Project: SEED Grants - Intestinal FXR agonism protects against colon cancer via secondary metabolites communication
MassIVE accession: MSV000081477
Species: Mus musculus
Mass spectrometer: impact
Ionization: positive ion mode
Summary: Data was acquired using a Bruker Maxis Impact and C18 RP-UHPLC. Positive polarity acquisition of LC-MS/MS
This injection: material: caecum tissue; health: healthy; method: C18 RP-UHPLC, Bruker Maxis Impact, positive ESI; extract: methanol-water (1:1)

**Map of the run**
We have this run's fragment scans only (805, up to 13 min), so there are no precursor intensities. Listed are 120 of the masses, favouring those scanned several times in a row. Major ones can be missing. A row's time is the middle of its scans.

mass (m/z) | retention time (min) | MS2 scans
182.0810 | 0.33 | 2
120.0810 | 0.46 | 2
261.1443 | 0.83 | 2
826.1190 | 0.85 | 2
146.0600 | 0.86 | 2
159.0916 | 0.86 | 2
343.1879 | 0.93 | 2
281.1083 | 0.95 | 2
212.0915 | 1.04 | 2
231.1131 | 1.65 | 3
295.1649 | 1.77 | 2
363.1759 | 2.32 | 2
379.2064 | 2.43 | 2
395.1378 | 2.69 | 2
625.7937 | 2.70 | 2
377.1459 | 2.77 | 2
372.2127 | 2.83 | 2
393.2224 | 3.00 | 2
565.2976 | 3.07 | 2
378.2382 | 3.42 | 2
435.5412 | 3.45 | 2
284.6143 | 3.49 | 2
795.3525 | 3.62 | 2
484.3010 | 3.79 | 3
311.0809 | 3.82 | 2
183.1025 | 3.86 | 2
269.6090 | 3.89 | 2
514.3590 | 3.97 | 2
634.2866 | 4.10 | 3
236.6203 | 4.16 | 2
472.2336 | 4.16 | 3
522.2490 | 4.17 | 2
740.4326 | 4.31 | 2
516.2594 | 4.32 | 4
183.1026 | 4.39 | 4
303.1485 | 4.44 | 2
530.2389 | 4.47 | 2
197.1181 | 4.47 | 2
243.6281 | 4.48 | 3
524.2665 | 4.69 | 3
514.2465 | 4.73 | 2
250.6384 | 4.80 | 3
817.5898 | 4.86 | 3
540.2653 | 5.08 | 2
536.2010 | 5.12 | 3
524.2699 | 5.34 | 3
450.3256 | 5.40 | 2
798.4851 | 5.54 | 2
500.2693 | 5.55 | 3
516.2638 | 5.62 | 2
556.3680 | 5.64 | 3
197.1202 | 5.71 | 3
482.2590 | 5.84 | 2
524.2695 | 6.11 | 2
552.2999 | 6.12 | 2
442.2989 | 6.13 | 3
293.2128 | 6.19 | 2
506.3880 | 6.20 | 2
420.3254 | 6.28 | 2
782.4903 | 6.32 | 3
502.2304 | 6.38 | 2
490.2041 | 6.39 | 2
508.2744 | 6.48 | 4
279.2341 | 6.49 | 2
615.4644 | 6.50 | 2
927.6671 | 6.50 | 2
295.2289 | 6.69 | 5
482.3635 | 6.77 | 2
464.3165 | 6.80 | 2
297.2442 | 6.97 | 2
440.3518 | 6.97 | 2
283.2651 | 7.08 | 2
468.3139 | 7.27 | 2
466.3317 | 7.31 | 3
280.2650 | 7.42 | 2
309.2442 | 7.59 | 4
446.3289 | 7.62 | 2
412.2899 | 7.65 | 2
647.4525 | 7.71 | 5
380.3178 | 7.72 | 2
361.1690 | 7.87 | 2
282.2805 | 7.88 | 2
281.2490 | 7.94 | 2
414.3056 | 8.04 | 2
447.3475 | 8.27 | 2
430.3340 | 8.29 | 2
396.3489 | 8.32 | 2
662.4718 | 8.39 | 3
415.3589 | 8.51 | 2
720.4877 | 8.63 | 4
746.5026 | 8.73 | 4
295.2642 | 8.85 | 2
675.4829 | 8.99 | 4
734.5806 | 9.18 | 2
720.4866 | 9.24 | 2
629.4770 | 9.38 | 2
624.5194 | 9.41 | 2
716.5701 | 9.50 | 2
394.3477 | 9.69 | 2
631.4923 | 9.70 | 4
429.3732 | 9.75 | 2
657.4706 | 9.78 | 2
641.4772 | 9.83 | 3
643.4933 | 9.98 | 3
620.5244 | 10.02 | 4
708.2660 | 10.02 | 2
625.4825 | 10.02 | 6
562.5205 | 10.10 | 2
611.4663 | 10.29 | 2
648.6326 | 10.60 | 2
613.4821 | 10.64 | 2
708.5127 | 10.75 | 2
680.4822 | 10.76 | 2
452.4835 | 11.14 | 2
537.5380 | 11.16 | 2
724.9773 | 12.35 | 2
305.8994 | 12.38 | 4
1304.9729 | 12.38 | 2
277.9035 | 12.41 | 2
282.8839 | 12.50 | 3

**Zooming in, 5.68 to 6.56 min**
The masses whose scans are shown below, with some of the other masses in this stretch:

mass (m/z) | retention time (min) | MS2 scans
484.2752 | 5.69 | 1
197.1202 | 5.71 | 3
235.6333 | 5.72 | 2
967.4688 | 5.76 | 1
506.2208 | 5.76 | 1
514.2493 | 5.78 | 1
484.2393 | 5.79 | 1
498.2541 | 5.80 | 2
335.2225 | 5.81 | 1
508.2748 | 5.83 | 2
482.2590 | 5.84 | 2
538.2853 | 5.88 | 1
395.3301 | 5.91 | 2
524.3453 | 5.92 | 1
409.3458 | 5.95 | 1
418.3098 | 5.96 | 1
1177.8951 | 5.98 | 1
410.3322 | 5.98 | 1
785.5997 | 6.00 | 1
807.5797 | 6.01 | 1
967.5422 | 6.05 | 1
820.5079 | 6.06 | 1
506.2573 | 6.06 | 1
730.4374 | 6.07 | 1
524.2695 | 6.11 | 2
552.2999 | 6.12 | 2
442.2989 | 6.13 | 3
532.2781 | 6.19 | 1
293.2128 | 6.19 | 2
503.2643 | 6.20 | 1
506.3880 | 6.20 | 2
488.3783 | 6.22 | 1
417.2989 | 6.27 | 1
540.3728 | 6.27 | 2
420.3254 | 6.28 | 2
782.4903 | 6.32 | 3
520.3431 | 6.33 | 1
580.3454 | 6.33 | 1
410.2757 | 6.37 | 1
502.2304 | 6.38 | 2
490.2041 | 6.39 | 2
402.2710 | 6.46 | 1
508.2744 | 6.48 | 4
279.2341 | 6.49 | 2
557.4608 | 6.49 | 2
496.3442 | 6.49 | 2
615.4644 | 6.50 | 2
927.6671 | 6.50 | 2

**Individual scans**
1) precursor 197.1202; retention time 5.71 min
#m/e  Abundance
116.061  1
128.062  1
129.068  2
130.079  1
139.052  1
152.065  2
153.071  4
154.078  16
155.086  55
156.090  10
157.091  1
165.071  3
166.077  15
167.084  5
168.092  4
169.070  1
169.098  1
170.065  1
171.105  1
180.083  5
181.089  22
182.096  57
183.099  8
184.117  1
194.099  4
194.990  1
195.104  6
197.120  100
The ion is C11H17O3+. Possibly formed in the source.

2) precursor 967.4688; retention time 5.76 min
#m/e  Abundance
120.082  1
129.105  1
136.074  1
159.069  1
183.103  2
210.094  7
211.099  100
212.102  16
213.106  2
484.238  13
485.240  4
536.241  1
Best ion formula, uncertain: C56H59N10O6+. Another ion of the same compound would help confirm this.

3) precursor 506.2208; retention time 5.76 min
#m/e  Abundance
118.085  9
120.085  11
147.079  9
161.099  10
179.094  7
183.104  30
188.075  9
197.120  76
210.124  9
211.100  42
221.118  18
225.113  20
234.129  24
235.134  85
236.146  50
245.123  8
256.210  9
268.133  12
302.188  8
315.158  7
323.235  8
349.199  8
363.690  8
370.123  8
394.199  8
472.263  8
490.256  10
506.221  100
Best ion formula, uncertain: C28H29N5NaO3+. Another ion of the same compound would help confirm this.
Annotated peaks: 147.079 C8H12NaO+; 161.099 C11H13O+; 179.094 C8H11N4O+; 183.104 C10H15O3+; 197.120 C11H17O3+; 211.100 C12H11N4+; 236.146 C17H18N+; 315.158 C18H20N4Na+; 506.221 C28H29N5NaO3+ precursor

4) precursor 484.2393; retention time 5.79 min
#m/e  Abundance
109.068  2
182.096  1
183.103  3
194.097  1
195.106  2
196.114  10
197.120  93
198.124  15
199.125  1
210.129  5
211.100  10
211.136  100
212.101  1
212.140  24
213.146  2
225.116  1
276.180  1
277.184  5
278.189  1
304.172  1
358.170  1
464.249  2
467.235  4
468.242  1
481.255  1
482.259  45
C28H30N5O3+; most likely C28H29N5O3 as [M+H]+. No structure assigned. A better scan would help confirm this.
Annotated peaks: 196.114 C14H14N+; 210.129 C15H16N+; 211.100 C12H11N4+

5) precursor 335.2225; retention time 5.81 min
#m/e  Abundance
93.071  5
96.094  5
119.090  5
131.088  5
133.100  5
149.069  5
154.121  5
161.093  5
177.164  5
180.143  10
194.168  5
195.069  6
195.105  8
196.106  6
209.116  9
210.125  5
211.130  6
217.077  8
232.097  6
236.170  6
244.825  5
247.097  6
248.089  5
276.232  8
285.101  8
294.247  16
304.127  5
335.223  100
The ion is C20H31O4+. A better scan would help confirm this.

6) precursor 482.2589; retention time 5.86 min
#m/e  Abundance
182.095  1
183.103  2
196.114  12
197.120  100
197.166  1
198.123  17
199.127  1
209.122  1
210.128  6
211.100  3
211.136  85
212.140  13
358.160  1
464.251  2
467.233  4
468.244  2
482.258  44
Tentative formulas, best first: C28H37ClN3O2+ 0.08.

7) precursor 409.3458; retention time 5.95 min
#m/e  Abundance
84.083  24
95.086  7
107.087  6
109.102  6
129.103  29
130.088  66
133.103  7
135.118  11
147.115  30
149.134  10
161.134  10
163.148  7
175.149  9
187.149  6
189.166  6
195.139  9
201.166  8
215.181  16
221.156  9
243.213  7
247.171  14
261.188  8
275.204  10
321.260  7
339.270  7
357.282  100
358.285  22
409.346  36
Best ion formula, uncertain: C24H45N2O3+.
Annotated peaks: 84.083 C5H10N+; 95.086 C7H11+; 107.087 C8H11+; 109.102 C8H13+; 129.103 C6H13N2O+; 130.088 C6H12NO2+; 133.103 C10H13+; 135.118 C10H15+; 147.115 C6H15N2O2+; 149.134 C11H17+; 161.134 C12H17+; 163.148 C12H19+; 175.149 C13H19+; 187.149 C14H19+; 189.166 C14H21+; 195.139 C12H19O2+; 201.166 C15H21+; 215.181 C16H23+; 221.156 C14H21O2+; 409.346 C24H45N2O3+ precursor

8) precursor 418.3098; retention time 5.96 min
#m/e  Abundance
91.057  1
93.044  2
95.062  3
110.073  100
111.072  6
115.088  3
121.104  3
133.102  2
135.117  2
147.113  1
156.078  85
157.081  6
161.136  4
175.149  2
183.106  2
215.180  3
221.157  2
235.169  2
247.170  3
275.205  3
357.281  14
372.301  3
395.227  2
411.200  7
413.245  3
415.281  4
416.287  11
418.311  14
C24H40N3O3+; most likely C24H39N3O3 as [M+H]+. No structure assigned. Class: Carboxylic acids and derivatives.
Annotated peaks: 110.073 C5H8N3+; 156.078 C6H10N3O2+; 418.311 C24H40N3O3+ precursor

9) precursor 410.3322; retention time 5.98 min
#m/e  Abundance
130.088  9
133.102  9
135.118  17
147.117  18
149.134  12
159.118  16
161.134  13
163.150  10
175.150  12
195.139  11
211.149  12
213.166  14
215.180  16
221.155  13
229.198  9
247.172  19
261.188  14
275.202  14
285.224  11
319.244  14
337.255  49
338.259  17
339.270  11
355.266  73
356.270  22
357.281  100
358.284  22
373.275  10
[M+NH4]+ of C24H40O4; probably Deoxycholic acid, CC(CCC(=O)O)C1CCC2C3CCC4CC(O)CCC4(C)C3CC(O)C12C or a near isomer. Class: Steroids and steroid derivatives.
Annotated peaks: 133.102 C10H13+; 135.118 C10H15+; 147.117 C11H15+; 149.134 C11H17+; 159.118 C12H15+; 161.134 C12H17+; 163.150 C12H19+; 175.150 C13H19+; 195.139 C12H19O2+; 211.149 C16H19+; 213.166 C16H21+; 215.180 C16H23+; 221.155 C14H21O2+; 339.270 C24H35O+; 357.281 C24H37O2+ loss of 2 H2O + NH3
Ranked candidates for C24H40O4 [M+NH4]+: Deoxycholic acid, CC(CCC(=O)O)C1CCC2C3CCC4CC(O)CCC4(C)C3CC(O)C12C (0.15); Hyodeoxycholic acid, CC(CCC(=O)O)C1CCC2C3CC(O)C4CC(O)CCC4(C)C3CCC12C (0.11); ChenoDeoxyCholic acid, CC(CCC(=O)O)C1CCC2C3C(O)CC4CC(O)CCC4(C)C3CCC12C (0.07); CC1CCC2(C)C(C1)CC(O)C1C3CCC(C(C)CCC(=O)O)C3C(O)CC12 (0.06); CC(CCC(=O)O)C1CCC2C3CCC4CC(O)CCC4(C)C3C(O)CC12C (0.04); something else (0.57)

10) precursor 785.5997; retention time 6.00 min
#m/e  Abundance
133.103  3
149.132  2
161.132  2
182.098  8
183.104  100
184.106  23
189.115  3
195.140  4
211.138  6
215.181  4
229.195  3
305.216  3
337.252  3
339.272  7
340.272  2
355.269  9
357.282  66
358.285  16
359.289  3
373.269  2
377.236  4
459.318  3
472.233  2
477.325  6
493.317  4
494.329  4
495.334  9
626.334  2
Elutes with scan 9, and the two masses fit one molecule, C24H40O4, as [M+NH4]+ there and [2M+H]+ here. The ion is then C48H81O8+.
Annotated peaks: 183.104 C10H15O3+; 195.140 C12H19O2+; 215.181 C16H23+; 339.272 C24H35O+; 357.282 C24H37O2+; 377.236 C22H33O5+; 477.325 C28H45O6+; 495.334 C28H47O7+

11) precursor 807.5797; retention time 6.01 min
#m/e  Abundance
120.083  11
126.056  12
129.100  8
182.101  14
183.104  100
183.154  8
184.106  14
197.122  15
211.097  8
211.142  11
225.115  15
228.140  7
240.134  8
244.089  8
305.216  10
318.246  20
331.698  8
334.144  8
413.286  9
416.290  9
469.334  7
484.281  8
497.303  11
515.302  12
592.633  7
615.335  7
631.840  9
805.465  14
Best ion formula, uncertain: C48H80NaO8+. A better scan would help confirm this.
Annotated peaks: 183.104 C10H15O3+; 225.115 C12H17O4+; 305.216 C19H29O3+

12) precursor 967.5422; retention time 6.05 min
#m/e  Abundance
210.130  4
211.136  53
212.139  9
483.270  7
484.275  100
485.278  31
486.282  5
A weak lead: LPS 15:0, C21H42NO9P, [2M+H]+. Another ion of the same compound would help confirm this.

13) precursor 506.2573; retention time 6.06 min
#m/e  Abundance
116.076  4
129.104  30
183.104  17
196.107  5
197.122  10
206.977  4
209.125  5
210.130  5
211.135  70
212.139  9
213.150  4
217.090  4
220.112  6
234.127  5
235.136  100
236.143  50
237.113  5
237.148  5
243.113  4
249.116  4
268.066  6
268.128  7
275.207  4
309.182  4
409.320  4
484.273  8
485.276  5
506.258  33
Comes out with scan 12, and the two masses fit one molecule, C21H42NO9P, as [2M+H]+ there and [M+Na]+ here. So this ion is probably C21H42NNaO9P+.
Annotated peaks: 183.104 C10H15O3+; 210.130 C15H16N+; 211.135 C12H19O3+; 243.113 C10H21NaO3P+

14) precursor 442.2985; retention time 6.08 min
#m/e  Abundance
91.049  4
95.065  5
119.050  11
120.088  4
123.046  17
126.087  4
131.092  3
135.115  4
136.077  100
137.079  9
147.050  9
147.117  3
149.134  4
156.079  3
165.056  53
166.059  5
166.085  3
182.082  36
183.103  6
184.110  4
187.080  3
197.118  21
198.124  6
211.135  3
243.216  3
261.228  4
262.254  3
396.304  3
Tentative: FA 18:3 amide of tyrosine (C27H39NO4, [M+H]+). Belongs to N-acyl amide.
Annotated peaks: 119.050 C8H7O+; 123.046 C7H7O2+; 136.077 C8H10NO+; 147.117 C11H15+; 149.134 C11H17+; 165.056 C9H9O3+; 182.082 C9H12NO3+

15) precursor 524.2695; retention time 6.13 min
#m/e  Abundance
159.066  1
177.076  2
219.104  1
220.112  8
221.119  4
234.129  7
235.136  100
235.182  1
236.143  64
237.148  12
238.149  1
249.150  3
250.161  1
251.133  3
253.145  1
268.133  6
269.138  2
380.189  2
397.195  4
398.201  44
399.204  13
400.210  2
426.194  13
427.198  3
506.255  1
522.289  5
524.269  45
Tentative formulas, best first: C30H38NO7+ 0.37; C27H42NO7S+ 0.33; C23H42NO12+ 0.25.

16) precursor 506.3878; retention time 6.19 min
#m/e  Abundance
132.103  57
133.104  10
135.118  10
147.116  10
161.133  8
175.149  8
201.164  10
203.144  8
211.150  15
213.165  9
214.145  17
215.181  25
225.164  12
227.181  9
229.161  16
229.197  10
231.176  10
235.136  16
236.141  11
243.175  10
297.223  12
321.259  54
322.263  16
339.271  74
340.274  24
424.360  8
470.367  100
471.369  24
[M+H]+ of C30H51NO5; probably leucinodeoxycholic acid, CC(C)CC(NC(=O)CCC(C)C1CCC2C3CCC4CC(O)CCC4(C)C3CC(O)C12C)C(=O)O or a near isomer. Class: Steroids and steroid derivatives.
Annotated peaks: 132.103 C6H14NO2+; 135.118 C10H15+; 147.116 C11H15+; 161.133 C12H17+; 175.149 C13H19+; 201.164 C15H21+; 203.144 C14H19O+; 211.150 C16H19+; 213.165 C16H21+; 214.145 C11H20NO3+; 215.181 C16H23+; 225.164 C17H21+; 227.181 C17H23+; 229.161 C16H21O+; 229.197 C17H25+; 231.176 C16H23O+; 235.136 C14H19O3+; 243.175 C17H23O+; 424.360 C29H46NO+; 470.367 C30H48NO3+ loss of 2 H2O

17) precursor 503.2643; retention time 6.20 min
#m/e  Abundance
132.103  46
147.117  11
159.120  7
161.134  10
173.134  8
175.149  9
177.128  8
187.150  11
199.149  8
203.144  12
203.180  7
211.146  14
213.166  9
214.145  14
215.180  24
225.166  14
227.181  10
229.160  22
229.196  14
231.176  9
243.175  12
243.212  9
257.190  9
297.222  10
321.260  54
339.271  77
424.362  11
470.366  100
Fragments with one fitting formula: 161.134 C12H17+.

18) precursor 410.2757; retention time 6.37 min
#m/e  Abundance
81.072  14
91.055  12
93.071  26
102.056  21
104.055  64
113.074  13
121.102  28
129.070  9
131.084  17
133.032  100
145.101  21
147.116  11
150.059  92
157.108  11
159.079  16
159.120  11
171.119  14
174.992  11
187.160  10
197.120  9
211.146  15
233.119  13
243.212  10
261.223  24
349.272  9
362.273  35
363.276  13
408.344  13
C23H40NO3S+; most likely C23H39NO3S as [M+H]+. No structure assigned. Class: Carboxylic acids and derivatives.
Annotated peaks: 81.072 C6H9+; 91.055 C7H7+; 93.071 C7H9+; 102.056 C4H8NO2+; 121.102 C9H13+; 129.070 C10H9+; 133.032 C5H9O2S+; 145.101 C11H13+; 150.059 C5H12NO2S+; 159.120 C9H19S+; 171.119 C13H15+; 197.120 C11H17O3+; 233.119 C14H17O3+; 243.212 C18H27+; 261.223 C18H29O+; 349.272 C22H37O3+ loss of CH3NS; 362.273 C22H36NO3+ loss of CH4S

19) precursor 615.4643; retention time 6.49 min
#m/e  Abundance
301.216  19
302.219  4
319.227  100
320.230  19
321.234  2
The ion is C36H64NaO6+. Class: Fatty Acyls.

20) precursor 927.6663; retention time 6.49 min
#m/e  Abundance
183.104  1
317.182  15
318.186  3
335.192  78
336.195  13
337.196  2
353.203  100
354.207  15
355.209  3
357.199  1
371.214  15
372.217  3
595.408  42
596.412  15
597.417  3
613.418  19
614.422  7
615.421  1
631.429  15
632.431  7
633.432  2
Best ion formula, uncertain: C54H91N2O10+. Another ion of the same compound would help confirm this.
Annotated peaks: 353.203 C25H25N2+; 371.214 C25H27N2O+; 613.418 C37H57O7+

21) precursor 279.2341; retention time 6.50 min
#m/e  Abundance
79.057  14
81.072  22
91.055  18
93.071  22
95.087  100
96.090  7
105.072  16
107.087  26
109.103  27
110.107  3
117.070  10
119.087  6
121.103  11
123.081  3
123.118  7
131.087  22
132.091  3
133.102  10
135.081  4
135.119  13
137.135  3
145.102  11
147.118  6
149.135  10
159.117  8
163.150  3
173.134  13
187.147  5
The ion is C18H31O2+. Class: Fatty Acyls.
Annotated peaks: 81.072 C6H9+; 91.055 C7H7+; 93.071 C7H9+; 95.087 C7H11+; 105.072 C8H9+; 107.087 C8H11+; 109.103 C8H13+; 117.070 C9H9+; 119.087 C9H11+; 121.103 C9H13+; 123.118 C9H15+; 131.087 C10H11+; 133.102 C10H13+; 135.081 C9H11O+; 135.119 C10H15+; 145.102 C11H13+; 147.118 C11H15+; 149.135 C11H17+

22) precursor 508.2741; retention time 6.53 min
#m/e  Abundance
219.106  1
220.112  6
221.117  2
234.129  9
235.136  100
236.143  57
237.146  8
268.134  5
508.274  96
Tentative formulas, best first: C25H43NNaO6S+ 0.09.

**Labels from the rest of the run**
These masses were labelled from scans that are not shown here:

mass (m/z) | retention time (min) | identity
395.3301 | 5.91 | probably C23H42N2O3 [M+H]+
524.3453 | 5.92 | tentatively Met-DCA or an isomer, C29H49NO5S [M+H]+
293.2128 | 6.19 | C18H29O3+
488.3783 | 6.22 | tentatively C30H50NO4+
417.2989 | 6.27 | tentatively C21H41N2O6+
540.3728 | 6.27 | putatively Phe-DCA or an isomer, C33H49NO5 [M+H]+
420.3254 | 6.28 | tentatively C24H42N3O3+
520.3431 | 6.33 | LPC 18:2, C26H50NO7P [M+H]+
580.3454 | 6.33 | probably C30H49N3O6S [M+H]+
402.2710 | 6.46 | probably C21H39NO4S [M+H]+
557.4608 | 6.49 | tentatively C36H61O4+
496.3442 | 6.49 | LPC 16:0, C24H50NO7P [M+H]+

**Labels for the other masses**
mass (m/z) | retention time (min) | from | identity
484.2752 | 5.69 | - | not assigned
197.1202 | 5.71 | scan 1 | probably C11H17O3+
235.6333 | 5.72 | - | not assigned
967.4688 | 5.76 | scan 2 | tentatively C56H59N10O6+
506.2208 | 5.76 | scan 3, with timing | probably [M+Na]+ of the molecule that gives 484.2393 (C28H29N5O3)
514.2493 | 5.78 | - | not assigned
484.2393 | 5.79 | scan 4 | probably C28H29N5O3 [M+H]+
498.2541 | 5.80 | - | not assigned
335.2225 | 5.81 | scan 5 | probably C20H31O4+
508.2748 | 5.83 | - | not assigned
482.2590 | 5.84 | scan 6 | not assigned
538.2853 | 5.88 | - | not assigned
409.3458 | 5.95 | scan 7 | tentatively C24H45N2O3+
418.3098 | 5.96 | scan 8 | probably C24H39N3O3 [M+H]+
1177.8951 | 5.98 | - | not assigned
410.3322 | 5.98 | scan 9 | likely Deoxycholic acid or an isomer, C24H40O4 [M+NH4]+
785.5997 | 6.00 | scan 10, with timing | probably [2M+H]+ of the molecule that gives 410.3322 (likely Deoxycholic acid or an isomer)
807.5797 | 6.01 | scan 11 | tentatively C48H80NaO8+
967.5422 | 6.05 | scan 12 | tentatively LPS 15:0, C21H42NO9P [2M+H]+
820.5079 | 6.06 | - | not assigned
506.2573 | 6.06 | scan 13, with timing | probably [M+Na]+ of the molecule that gives 967.5422 (tentatively LPS 15:0)
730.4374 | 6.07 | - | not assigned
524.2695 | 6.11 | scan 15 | not assigned
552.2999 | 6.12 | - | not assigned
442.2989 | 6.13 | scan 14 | tentatively FA 18:3 amide of tyrosine or an isomer, C27H39NO4 [M+H]+
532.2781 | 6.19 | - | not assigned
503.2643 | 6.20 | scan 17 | not assigned
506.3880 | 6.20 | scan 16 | likely leucinodeoxycholic acid or an isomer, C30H51NO5 [M+H]+
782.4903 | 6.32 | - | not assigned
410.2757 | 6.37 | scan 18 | probably C23H39NO3S [M+H]+
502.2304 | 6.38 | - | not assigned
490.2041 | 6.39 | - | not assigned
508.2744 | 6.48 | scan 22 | not assigned
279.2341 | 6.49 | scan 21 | C18H31O2+
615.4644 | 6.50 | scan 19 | C36H64NaO6+
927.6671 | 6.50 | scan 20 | tentatively C54H91N2O10+

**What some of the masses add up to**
- At 5.79 min, 2 masses probably come from one molecule, C28H29N5O3: 484.2393 [M+H]+ and 506.2208 [M+Na]+.
- At 5.98 min, 2 masses probably come from one molecule, likely Deoxycholic acid or an isomer (C24H40O4): 410.3322 [M+NH4]+ and 785.5997 [2M+H]+.
- At 6.05 min, 2 masses probably come from one molecule, tentatively LPS 15:0 (C21H42NO9P): 967.5422 [2M+H]+ and 506.2573 [M+Na]+.